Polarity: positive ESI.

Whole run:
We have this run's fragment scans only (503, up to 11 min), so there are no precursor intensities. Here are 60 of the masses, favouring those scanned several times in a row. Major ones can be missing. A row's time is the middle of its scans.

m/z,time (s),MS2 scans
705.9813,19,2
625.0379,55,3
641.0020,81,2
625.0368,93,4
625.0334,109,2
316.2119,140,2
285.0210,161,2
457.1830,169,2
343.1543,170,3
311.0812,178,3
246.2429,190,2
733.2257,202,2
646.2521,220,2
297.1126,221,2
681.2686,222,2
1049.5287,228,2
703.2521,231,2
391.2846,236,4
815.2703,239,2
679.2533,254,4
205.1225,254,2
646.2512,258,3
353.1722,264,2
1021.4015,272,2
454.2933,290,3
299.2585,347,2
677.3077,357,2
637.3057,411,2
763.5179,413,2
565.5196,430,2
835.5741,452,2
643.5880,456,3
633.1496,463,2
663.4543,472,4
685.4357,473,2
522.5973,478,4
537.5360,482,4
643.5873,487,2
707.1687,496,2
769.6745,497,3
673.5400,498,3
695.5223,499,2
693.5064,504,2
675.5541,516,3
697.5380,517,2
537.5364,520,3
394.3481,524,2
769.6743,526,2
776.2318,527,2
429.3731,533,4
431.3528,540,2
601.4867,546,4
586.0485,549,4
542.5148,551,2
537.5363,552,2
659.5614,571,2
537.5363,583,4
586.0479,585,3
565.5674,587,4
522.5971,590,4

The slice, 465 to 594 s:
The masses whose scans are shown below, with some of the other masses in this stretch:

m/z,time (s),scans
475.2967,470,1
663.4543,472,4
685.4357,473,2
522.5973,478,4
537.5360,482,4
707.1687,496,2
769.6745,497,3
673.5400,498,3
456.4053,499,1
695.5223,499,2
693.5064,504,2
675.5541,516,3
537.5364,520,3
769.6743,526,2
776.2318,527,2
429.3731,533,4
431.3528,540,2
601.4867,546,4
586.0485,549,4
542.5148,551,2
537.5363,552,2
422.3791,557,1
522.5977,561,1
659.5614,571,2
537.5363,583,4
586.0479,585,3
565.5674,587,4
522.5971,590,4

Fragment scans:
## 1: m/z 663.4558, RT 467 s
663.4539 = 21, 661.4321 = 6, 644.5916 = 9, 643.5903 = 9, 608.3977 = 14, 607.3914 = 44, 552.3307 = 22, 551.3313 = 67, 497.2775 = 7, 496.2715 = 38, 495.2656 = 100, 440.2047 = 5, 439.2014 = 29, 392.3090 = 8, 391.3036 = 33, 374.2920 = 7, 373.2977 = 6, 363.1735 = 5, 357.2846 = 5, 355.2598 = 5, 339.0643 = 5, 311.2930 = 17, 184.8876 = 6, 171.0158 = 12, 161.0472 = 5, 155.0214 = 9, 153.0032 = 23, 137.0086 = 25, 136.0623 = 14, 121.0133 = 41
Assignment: Composition C42H64O4P+; not identified further.

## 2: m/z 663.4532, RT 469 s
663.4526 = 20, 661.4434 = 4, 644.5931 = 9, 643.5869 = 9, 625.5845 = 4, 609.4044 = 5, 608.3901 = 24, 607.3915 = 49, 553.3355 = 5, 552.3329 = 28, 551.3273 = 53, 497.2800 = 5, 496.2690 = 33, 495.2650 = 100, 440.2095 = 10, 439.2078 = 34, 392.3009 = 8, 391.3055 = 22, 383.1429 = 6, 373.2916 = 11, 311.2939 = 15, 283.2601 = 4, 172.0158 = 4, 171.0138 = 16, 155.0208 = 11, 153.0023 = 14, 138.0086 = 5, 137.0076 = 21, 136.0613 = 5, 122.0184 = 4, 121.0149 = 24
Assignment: Tentative composition C42H64O4P+. This scan alone may not settle the call.

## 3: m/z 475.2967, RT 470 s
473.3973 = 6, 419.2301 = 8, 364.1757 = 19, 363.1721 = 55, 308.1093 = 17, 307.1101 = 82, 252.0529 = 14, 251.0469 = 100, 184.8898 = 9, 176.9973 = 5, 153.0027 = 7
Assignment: Ion C28H44O4P+, likely [M+H]+ of C28H43O4P; structure open. Class: Organic phosphoric acids and derivatives.
Peaks:
m/z 251.0469 C12H12O4P+
m/z 307.1101 C16H20O4P+
m/z 363.1721 C20H28O4P+

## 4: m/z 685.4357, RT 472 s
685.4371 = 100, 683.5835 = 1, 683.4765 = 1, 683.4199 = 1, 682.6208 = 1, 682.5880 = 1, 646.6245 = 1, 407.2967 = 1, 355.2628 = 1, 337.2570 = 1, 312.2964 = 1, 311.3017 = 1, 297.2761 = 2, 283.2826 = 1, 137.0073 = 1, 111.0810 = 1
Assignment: Tentative composition C42H63NaO4P+. Another ion of the same compound would help confirm this.

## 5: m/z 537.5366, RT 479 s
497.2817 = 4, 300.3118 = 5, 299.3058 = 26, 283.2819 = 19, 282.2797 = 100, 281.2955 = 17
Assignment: [M+H]+ of C34H68N2O2; a weak lead is N-[2-(hexadecanoylamino)ethyl]hexadecanamide, CCCCCCCCCCCCCCCC(=O)NCCNC(=O)CCCCCCCCCCCCCCC or something close to it. Class: Fatty Acyls.
Peaks:
m/z 281.2955 C18H37N2+
m/z 282.2797 C18H36NO+
m/z 299.3058 C18H39N2O+

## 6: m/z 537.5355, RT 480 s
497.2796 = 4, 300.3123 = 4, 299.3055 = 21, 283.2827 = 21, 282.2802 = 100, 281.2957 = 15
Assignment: [M+H]+ of C34H68N2O2; a weak lead is N-[2-(hexadecanoylamino)ethyl]hexadecanamide, CCCCCCCCCCCCCCCC(=O)NCCNC(=O)CCCCCCCCCCCCCCC or something close to it. Class: Fatty Acyls.
Peaks:
m/z 281.2957 C18H37N2+
m/z 282.2802 C18H36NO+
m/z 299.3055 C18H39N2O+

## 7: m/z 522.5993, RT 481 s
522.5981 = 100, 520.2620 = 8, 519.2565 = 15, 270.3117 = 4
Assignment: Tentative composition C36H76N+. This scan alone may not settle the call.

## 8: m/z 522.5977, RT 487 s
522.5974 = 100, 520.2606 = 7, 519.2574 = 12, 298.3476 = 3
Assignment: Tentative composition C36H76N+. This scan alone may not settle the call.

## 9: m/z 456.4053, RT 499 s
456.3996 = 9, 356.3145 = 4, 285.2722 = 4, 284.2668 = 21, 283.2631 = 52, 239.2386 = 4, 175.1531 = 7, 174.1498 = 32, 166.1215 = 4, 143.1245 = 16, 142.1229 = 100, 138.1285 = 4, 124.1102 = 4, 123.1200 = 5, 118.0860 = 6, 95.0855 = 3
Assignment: Tentative composition C27H54NO4+.
Peaks:
m/z 118.0860 C5H12NO2+
m/z 138.1285 C9H16N+
m/z 142.1229 C8H16NO+
m/z 174.1498 C9H20NO2+
m/z 283.2631 C18H35O2+

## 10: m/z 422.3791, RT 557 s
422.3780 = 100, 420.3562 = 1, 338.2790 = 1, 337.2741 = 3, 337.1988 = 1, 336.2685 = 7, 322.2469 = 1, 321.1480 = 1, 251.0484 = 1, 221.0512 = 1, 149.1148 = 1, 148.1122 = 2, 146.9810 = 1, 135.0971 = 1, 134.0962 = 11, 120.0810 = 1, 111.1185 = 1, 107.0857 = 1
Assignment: Candidate ion formulas, none certain: C30H48N+ 0.62. Top candidate: [M+H]+ of C30H47N. Under C30H48N+: peaks explained: 336.2685 C24H34N+, 148.1122 C10H14N+, 134.0962 C9H12N+, 120.0810 C8H10N+, 107.0857 C8H11+.

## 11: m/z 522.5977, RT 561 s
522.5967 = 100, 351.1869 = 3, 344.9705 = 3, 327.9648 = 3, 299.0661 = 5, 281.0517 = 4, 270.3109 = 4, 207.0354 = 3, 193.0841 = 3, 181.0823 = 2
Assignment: Tentative composition C36H76N+. This scan alone may not settle the call.

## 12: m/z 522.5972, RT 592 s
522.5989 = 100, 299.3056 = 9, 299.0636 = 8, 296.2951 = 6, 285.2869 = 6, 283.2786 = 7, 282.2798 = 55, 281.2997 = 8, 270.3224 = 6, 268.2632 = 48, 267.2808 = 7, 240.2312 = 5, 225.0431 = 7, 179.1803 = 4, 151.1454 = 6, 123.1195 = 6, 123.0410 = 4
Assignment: Likely siloxane background ion. This scan alone may not settle the call.

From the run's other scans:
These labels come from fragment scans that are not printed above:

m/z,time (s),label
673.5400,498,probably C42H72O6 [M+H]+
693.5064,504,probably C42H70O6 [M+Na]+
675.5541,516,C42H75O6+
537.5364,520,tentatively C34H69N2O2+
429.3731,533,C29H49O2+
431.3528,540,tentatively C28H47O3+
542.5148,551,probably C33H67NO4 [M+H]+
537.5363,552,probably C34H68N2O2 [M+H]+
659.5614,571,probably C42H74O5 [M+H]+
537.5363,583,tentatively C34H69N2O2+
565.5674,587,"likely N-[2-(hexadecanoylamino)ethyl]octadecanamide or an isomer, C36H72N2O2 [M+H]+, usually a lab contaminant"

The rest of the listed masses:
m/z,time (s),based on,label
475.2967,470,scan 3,probably C28H43O4P [M+H]+
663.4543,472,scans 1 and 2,probably C42H64O4P+
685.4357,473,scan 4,tentatively C42H63NaO4P+
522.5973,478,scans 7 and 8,tentatively C36H76N+
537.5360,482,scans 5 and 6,"tentatively N-[2-(hexadecanoylamino)ethyl]hexadecanamide or an isomer, C34H68N2O2 [M+H]+, usually a lab contaminant"
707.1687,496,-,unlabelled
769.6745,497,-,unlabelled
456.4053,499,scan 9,tentatively C27H54NO4+
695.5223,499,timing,probably [M+Na]+ of the molecule that gives 673.5400 (C42H72O6)
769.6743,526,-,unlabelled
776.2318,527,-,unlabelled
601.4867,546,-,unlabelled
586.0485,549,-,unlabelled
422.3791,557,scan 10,unlabelled
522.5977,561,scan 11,tentatively C36H76N+
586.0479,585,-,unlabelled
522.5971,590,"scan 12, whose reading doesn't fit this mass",unlabelled

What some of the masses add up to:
- At 498 s, 2 masses probably come from one molecule, C42H72O6: 673.5400 [M+H]+ and 695.5223 [M+Na]+.